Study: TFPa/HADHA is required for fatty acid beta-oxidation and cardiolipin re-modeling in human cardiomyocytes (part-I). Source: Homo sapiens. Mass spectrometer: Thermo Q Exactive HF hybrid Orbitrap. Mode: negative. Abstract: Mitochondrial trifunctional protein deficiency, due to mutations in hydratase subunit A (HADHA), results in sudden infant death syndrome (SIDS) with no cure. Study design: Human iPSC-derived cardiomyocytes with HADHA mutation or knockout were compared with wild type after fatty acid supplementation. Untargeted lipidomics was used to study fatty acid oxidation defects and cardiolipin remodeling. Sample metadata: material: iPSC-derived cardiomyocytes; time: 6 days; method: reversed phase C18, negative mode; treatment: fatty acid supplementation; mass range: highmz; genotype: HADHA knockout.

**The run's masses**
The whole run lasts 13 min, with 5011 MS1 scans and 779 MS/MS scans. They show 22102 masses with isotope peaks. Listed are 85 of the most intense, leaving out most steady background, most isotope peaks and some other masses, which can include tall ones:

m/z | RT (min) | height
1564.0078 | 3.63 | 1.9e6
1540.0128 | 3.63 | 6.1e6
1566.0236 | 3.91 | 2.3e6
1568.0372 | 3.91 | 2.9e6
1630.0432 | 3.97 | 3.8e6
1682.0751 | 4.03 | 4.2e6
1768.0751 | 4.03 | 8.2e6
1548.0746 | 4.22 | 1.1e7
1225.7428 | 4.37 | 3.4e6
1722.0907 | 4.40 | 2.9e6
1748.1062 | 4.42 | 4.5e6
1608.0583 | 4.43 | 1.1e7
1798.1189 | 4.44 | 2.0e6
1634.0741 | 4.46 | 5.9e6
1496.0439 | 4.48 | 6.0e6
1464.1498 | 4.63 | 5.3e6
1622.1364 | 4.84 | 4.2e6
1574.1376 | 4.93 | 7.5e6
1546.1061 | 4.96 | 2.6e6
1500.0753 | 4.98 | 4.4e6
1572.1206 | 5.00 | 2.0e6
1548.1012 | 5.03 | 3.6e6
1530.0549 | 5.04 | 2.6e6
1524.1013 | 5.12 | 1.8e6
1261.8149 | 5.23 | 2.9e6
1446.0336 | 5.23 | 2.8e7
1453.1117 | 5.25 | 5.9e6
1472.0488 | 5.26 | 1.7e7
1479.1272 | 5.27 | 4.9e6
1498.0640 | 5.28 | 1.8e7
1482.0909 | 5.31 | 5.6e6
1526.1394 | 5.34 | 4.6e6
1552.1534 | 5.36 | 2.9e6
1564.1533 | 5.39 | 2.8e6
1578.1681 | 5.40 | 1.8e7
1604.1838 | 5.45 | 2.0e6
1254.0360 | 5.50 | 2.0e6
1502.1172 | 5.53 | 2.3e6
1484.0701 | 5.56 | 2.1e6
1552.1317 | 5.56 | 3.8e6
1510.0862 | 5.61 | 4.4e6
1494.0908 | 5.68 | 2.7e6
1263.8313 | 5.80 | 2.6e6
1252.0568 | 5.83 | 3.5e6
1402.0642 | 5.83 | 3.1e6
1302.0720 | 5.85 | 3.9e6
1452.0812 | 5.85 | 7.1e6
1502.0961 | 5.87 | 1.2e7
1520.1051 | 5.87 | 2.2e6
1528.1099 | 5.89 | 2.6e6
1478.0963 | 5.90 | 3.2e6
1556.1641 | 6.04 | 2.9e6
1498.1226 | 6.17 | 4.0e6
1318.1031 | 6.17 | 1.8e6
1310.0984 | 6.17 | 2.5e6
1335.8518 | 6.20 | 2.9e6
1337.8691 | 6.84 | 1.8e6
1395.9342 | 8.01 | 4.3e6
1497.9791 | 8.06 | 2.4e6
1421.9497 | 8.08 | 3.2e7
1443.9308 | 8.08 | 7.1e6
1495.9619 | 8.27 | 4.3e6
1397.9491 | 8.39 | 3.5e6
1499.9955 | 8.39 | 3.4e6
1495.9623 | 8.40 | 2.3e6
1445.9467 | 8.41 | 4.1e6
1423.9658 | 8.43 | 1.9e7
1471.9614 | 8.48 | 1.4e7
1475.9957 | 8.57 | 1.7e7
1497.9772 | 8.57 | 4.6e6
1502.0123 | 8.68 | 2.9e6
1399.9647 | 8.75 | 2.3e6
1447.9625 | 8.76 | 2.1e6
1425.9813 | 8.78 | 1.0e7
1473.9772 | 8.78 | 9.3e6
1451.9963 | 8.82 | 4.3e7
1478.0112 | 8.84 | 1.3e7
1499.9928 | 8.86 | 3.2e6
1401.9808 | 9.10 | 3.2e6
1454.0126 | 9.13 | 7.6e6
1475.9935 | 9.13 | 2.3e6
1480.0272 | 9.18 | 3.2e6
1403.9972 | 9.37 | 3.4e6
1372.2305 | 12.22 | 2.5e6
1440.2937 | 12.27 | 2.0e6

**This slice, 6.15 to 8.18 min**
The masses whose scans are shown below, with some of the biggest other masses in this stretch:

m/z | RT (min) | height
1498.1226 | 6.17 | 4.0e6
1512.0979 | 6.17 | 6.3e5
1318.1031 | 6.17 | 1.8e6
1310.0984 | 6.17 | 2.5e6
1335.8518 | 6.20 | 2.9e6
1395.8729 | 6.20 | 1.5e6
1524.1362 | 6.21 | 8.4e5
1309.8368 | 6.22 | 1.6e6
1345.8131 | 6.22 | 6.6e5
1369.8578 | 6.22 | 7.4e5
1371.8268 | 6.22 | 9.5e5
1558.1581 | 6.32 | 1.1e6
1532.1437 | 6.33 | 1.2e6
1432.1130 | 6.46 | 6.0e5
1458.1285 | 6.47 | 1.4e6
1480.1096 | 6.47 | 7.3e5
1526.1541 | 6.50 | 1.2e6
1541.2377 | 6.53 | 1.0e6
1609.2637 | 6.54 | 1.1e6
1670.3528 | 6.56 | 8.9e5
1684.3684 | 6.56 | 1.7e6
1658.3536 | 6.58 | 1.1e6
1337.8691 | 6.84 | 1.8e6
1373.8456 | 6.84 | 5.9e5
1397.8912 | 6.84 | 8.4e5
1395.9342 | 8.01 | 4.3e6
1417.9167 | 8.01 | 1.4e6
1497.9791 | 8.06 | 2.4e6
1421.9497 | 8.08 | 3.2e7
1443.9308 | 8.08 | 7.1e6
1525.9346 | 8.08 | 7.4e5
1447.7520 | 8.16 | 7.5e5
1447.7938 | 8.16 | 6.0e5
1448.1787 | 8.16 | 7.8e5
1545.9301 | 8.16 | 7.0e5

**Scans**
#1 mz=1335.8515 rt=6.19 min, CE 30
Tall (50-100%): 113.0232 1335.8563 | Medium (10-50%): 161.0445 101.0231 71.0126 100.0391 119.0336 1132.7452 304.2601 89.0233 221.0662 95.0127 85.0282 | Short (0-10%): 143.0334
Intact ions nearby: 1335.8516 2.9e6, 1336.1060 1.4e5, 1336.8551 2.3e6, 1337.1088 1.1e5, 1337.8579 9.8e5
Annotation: Ion C68H123N2O23-, likely [M-H]- of C68H124N2O23; structure open.

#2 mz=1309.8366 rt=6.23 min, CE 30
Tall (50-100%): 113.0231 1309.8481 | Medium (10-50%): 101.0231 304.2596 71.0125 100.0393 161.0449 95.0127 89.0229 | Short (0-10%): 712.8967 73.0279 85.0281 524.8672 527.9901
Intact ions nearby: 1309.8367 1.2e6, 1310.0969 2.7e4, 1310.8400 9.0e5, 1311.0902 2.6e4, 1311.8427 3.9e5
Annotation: Ion C66H121N2O23-, likely [M-H]- of C66H122N2O23; structure open.

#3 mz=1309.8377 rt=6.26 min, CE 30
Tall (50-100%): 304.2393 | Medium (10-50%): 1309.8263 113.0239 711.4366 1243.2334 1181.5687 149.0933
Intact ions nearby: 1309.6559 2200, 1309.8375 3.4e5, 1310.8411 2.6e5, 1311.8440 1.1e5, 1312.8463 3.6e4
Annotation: Tentative composition C66H121N2O23-. (p = 0.55).
Peaks:
1309.8263: precursor
304.2393: C20H32O2-•
149.0933: C5H13N2O3-
113.0239: C5H5O3-
Structure candidates for C66H122N2O23 [M-H]-, most likely first:
Gb4Cer d18:1/22:0, CCCCCCCCCCCCCC=CC(O)C(COC1OC(CO)C(OC2OC(CO)C(OC3OC(CO)C(O)C(OC4OC(CO)C(O)C(O)C4NC(C)=O)C3O)C(O)C2O)C(O)C1O)NC(=O)CCCCCCCCCCCCCCCCCCCCC 0.10
Gb4Cer d18:0/22:1, CCCCCCCCC=CCCCCCCCCCCCC(=O)NC(COC1OC(CO)C(OC2OC(CO)C(OC3OC(CO)C(O)C(OC4OC(CO)C(O)C(O)C4NC(C)=O)C3O)C(O)C2O)C(O)C1O)C(O)CCCCCCCCCCCCCCC 0.04
iGb4Cer d18:1/22:0, CCCCCCCCCCCCCC=CC(O)C(COC1OC(CO)C(OC2OC(CO)C(O)C(OC3OC(CO)C(O)C(OC4OC(CO)C(O)C(O)C4NC(C)=O)C3O)C2O)C(O)C1O)NC(=O)CCCCCCCCCCCCCCCCCCCCC 0.04
iGb4Cer d18:0/22:1, CCCCCCCCC=CCCCCCCCCCCCC(=O)NC(COC1OC(CO)C(OC2OC(CO)C(O)C(OC3OC(CO)C(O)C(OC4OC(CO)C(O)C(O)C4NC(C)=O)C3O)C2O)C(O)C1O)C(O)CCCCCCCCCCCCCCC 0.03
none of these 0.79

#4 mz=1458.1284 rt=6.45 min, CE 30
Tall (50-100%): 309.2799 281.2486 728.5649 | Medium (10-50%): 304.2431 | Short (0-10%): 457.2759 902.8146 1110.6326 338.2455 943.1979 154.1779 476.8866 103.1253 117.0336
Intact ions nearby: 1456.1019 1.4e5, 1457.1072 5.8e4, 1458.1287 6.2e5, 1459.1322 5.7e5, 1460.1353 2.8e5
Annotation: Likely the lipid PE O-36:2 (C41H80NO7P, [2M-H]-). This ion alone may not settle the call. (p = 0.82).
Peaks:
338.2455: C16H37NO4P-
309.2799: C20H37O2-
117.0336: C8H5O-

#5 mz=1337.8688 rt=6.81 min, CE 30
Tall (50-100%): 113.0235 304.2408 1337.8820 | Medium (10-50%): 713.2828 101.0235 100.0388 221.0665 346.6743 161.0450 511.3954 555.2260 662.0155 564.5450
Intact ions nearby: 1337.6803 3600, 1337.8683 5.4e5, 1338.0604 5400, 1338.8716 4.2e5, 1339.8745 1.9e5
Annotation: Tentative composition C68H125N2O23-. (p = 0.58).
Peaks:
1337.8820: precursor
304.2408: C20H32O2-•
221.0665: C8H13O7-
161.0450: C6H9O5-
113.0235: C5H5O3-
101.0235: C4H5O3-
Structure candidates, most likely first:
Gb4Cer d18:1/24:0, CCCCCCCCCCCCCC=CC(O)C(COC1OC(CO)C(OC2OC(CO)C(OC3OC(CO)C(O)C(OC4OC(CO)C(O)C(O)C4NC(C)=O)C3O)C(O)C2O)C(O)C1O)NC(=O)CCCCCCCCCCCCCCCCCCCCCCC as [M-H]- 0.17
GA1 d20:1/22:0, CCCCCCCCCCCCCCCC=CC(O)C(COC1OC(CO)C(OC2OC(CO)C(OC3OC(CO)C(O)C(OC4OC(CO)C(O)C(O)C4O)C3NC(C)=O)C(O)C2O)C(O)C1O)NC(=O)CCCCCCCCCCCCCCCCCCCCC as [M-H]- 0.06
iGb4Cer d18:1/24:0, CCCCCCCCCCCCCC=CC(O)C(COC1OC(CO)C(OC2OC(CO)C(O)C(OC3OC(CO)C(O)C(OC4OC(CO)C(O)C(O)C4NC(C)=O)C3O)C2O)C(O)C1O)NC(=O)CCCCCCCCCCCCCCCCCCCCCCC as [M-H]- 0.05
GA1 d18:1/24:0, CCCCCCCCCCCCCC=CC(O)C(COC1OC(CO)C(OC2OC(CO)C(OC3OC(CO)C(O)C(OC4OC(CO)C(O)C(O)C4O)C3NC(C)=O)C(O)C2O)C(O)C1O)NC(=O)CCCCCCCCCCCCCCCCCCCCCCC as [M-H]- 0.05
GM3 d18:1/26:0, CCCCCCCCCCCCCC=CC(O)C(COC1OC(CO)C(OC2OC(CO)C(O)C(OC3(C(=O)O)CC(O)C(NC(C)=O)C(C(O)C(O)CO)O3)C2O)C(O)C1O)NC(=O)CCCCCCCCCCCCCCCCCCCCCCCCC as [M+HCOO]- 0.04
none of these 0.63

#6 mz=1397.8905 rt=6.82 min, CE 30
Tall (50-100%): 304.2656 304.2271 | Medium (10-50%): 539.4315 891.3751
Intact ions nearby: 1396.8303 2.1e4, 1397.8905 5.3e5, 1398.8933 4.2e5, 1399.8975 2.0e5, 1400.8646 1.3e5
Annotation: Appears at about the same time as scan 5, and the two masses fit one molecule, C68H126N2O23, as [M-H]- there and [M+CH3COO]- here. The ion is then C70H129N2O25-.
Peaks:
891.3751: C37H63O24-
304.2656: C20H34NO-
304.2271: C19H30NO2-

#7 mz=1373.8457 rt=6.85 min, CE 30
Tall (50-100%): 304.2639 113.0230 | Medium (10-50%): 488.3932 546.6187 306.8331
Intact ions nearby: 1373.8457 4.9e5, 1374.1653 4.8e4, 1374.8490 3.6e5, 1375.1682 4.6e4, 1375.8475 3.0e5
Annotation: Elutes with scan 5, and the two masses fit one molecule, C68H126N2O23, as [M-H]- there and [M+Cl]- here. So this ion is probably C68H126ClN2O23-.

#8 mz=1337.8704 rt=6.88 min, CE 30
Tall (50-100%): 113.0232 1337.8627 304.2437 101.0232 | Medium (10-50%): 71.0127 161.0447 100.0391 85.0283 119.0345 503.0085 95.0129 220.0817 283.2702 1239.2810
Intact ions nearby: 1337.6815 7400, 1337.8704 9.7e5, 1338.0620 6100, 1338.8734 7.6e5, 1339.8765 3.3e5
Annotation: Tentative composition C68H125N2O23-.

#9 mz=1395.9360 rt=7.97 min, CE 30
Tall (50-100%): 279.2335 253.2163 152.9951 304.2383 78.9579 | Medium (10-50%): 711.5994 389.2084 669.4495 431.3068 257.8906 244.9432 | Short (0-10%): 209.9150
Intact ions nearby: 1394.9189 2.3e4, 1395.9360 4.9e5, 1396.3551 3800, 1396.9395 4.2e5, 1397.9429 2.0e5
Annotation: Tentative composition C77H137O17P2-. (p = 0.53).
Peaks:
389.2084: C19H34O6P-
279.2335: C18H31O2-
253.2163: C16H29O2-
152.9951: C3H6O5P-

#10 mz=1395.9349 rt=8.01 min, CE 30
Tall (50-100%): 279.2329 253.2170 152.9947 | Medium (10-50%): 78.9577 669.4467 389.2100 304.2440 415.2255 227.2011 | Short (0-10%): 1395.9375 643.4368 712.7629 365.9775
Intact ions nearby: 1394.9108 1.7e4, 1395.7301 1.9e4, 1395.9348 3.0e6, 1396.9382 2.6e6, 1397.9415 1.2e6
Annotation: Tentative composition C77H137O17P2-. (p = 0.53).
Peaks:
1395.9375: precursor
415.2255: C21H36O6P-
389.2100: C19H34O6P-
279.2329: C18H31O2-
253.2170: C16H29O2-
227.2011: C14H27O2-

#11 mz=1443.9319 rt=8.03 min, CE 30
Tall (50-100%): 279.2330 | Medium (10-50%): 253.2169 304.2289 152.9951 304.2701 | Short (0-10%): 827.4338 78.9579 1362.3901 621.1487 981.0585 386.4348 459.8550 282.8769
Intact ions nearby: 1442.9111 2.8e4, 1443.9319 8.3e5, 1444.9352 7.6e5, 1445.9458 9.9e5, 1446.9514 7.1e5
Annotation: Tentative composition C79H138NaO17P2-. (p = 0.79). Class: Glycerophospholipids. This ion alone may not settle the call.
Peaks:
279.2330: C18H31O2-
253.2169: C16H29O2-

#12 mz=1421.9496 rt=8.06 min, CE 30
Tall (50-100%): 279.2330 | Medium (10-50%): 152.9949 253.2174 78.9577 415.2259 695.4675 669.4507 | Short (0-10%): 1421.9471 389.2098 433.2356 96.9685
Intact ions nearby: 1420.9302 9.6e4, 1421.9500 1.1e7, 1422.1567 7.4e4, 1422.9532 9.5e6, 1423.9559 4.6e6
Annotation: Ion C79H139O17P2-, likely [M-H]- of C79H140O17P2; structure open. (p = 0.73).
Peaks:
1421.9471: precursor
433.2356: C21H38O7P-
389.2098: C19H34O6P-
279.2330: C18H31O2-
253.2174: C16H29O2-
152.9949: C3H6O5P-

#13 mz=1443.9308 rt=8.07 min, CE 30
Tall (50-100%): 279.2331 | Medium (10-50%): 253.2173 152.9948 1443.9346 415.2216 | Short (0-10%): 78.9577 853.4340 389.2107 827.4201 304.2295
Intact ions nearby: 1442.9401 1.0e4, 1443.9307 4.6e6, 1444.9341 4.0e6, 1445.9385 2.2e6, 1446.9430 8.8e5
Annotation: Elutes with scan 12, and together they fit one molecule, C79H140O17P2, as [M-H]- there and [M+Na-2H]- here. That would make the ion C79H138NaO17P2-.
Peaks:
1443.9346: precursor
279.2331: C18H31O2-
253.2173: C16H29O2-

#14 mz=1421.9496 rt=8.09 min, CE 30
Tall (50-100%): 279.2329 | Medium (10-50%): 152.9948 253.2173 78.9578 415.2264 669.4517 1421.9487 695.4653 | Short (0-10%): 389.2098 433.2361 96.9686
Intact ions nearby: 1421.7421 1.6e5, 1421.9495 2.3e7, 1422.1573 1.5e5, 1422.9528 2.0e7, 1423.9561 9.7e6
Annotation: Ion C79H139O17P2-, likely [M-H]- of C79H140O17P2; structure open. (p = 0.73).
Peaks:
1421.9487: precursor
433.2361: C21H38O7P-
389.2098: C19H34O6P-
279.2329: C18H31O2-
253.2173: C16H29O2-
152.9948: C3H6O5P-

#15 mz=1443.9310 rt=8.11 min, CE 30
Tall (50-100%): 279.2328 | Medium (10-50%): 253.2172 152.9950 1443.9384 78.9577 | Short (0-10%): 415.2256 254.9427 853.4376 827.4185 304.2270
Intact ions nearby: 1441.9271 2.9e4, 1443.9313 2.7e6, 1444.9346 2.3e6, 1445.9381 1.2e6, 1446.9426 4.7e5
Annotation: Elutes with scan 12, and together they fit one molecule, C79H140O17P2, as [M-H]- there and [M+Na-2H]- here. So this ion is probably C79H138NaO17P2-.
Peaks:
1443.9384: precursor
279.2328: C18H31O2-
253.2172: C16H29O2-

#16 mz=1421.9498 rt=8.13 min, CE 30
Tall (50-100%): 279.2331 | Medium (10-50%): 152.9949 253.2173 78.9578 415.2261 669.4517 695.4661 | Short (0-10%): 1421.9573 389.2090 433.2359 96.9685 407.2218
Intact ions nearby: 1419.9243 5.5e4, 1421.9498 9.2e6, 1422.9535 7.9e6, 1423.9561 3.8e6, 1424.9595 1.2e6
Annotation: Ion C79H139O17P2-, likely [M-H]- of C79H140O17P2; structure open. (p = 0.73).
Peaks:
1421.9573: precursor
433.2359: C21H38O7P-
389.2090: C19H34O6P-
279.2331: C18H31O2-
253.2173: C16H29O2-
152.9949: C3H6O5P-

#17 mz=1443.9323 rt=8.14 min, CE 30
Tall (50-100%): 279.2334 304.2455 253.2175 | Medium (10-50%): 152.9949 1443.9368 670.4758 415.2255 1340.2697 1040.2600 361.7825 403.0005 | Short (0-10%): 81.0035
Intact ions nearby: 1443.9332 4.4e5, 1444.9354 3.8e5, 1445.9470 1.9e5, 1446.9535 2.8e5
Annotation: Comes out with scan 12, and together they fit one molecule, C79H140O17P2, as [M-H]- there and [M+Na-2H]- here. The ion is then C79H138NaO17P2-.
Peaks:
1443.9368: precursor
279.2334: C18H31O2-
253.2175: C16H29O2-

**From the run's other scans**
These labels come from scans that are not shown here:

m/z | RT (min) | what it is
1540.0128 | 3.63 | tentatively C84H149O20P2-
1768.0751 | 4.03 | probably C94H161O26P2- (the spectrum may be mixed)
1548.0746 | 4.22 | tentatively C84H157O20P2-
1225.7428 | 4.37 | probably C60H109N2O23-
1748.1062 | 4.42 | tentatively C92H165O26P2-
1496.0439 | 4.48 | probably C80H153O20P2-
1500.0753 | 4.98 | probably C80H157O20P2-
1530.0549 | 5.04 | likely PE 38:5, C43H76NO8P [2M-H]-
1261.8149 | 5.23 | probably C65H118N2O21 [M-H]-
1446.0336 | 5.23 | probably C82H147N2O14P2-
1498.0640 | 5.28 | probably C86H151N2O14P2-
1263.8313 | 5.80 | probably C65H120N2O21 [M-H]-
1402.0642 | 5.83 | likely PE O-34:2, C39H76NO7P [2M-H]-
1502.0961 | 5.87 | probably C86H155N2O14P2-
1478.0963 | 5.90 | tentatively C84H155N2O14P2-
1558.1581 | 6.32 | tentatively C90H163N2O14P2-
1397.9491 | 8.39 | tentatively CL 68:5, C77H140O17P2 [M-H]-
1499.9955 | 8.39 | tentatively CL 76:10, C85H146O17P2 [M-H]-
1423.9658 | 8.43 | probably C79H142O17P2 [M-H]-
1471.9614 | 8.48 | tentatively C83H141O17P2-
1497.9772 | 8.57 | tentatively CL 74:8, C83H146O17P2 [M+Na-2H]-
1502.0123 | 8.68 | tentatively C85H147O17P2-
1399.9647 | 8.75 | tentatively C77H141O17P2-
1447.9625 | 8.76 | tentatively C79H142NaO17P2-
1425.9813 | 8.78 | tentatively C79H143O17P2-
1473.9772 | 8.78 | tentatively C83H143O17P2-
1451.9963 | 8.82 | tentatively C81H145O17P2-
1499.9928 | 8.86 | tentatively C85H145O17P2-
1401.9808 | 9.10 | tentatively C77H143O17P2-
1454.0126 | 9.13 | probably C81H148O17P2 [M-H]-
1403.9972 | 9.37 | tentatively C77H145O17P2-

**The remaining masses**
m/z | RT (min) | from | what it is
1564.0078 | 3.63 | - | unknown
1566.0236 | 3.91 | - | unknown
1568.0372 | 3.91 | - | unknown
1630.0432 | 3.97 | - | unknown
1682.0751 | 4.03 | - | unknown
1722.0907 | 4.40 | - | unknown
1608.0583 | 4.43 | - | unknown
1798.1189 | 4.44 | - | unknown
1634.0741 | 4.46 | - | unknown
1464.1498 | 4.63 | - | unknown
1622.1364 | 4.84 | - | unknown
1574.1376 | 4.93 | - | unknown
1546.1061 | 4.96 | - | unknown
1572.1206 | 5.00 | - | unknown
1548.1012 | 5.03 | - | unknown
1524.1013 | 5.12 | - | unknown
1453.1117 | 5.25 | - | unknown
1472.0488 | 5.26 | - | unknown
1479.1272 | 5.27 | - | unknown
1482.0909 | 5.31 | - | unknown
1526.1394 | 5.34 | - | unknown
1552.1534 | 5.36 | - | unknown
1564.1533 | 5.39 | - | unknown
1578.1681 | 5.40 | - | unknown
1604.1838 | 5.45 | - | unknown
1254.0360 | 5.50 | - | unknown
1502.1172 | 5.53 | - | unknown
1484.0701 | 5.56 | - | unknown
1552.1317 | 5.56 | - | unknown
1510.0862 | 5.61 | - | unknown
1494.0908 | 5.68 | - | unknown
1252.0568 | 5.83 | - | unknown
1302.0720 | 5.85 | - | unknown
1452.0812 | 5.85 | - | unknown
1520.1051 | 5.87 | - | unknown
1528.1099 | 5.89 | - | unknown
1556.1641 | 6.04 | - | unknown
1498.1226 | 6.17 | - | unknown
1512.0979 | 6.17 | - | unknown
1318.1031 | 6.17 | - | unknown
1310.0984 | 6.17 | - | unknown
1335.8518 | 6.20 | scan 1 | probably C68H124N2O23 [M-H]-
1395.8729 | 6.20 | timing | probably [M+CH3COO]- of the molecule that gives 1335.8518 (C68H124N2O23)
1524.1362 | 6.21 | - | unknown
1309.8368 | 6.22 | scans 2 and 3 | probably C66H122N2O23 [M-H]-
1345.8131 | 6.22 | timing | probably [M+Cl]- of the molecule that gives 1309.8368 (C66H122N2O23)
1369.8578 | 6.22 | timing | probably [M+CH3COO]- of the molecule that gives 1309.8368 (C66H122N2O23)
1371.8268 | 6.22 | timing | probably [M+Cl]- of the molecule that gives 1335.8518 (C68H124N2O23)
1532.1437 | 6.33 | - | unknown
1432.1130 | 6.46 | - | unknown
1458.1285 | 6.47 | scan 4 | likely PE O-36:2, C41H80NO7P [2M-H]-
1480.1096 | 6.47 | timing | probably [2M+Na-2H]- of the molecule that gives 1458.1285 (likely PE O-36:2)
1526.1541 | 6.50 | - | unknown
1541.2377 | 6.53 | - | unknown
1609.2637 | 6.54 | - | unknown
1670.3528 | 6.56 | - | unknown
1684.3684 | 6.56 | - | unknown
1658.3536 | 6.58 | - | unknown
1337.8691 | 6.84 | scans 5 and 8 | tentatively C68H125N2O23-, which with 1397.8912 and 1373.8456 fits [M-H]- of C68H126N2O23
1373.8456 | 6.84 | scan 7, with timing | probably [M+Cl]- of the molecule that gives 1337.8691 (tentatively C68H126N2O23)
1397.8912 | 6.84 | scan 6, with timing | probably [M+CH3COO]- of the molecule that gives 1337.8691 (tentatively C68H126N2O23)
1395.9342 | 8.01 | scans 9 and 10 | tentatively C77H137O17P2-
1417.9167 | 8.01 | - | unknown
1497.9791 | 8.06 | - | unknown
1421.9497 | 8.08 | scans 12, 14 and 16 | probably C79H140O17P2 [M-H]-
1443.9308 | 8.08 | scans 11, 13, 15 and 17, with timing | probably [M+Na-2H]- of the molecule that gives 1421.9497 (C79H140O17P2)
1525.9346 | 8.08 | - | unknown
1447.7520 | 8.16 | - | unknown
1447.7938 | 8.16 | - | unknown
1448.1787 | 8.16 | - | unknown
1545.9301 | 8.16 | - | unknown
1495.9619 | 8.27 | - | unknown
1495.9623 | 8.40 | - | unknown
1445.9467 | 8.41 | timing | probably [M+Na-2H]- of the molecule that gives 1423.9658 (C79H142O17P2)
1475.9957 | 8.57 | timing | probably [M-H]- of the molecule that gives 1497.9772 (tentatively CL 74:8)
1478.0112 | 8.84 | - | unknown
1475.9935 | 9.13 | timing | probably [M+Na-2H]- of the molecule that gives 1454.0126 (C81H148O17P2)
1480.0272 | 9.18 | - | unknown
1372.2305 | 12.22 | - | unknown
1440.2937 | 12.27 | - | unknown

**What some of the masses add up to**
- At 6.20 min, 3 masses probably come from one molecule, C68H124N2O23: 1335.8518 [M-H]-, 1395.8729 [M+CH3COO]- and 1371.8268 [M+Cl]-.
- At 6.22 min, 3 masses probably come from one molecule, C66H122N2O23: 1309.8368 [M-H]-, 1369.8578 [M+CH3COO]- and 1345.8131 [M+Cl]-.
- At 6.47 min, 2 masses probably come from one molecule, likely PE O-36:2 (C41H80NO7P): 1458.1285 [2M-H]- and 1480.1096 [2M+Na-2H]-.
- At 6.84 min, 3 masses probably come from one molecule, C68H126N2O23: 1337.8691 [M-H]-, 1397.8912 [M+CH3COO]- and 1373.8456 [M+Cl]-.
- At 8.08 min, 2 masses probably come from one molecule, C79H140O17P2: 1421.9497 [M-H]- and 1443.9308 [M+Na-2H]-.
- At 8.43 min, 2 masses probably come from one molecule, C79H142O17P2: 1423.9658 [M-H]- and 1445.9467 [M+Na-2H]-.
- At 8.57 min, 2 masses probably come from one molecule, tentatively CL 74:8 (C83H146O17P2): 1497.9772 [M+Na-2H]- and 1475.9957 [M-H]-.
- At 9.13 min, 2 masses probably come from one molecule, C81H148O17P2: 1454.0126 [M-H]- and 1475.9935 [M+Na-2H]-.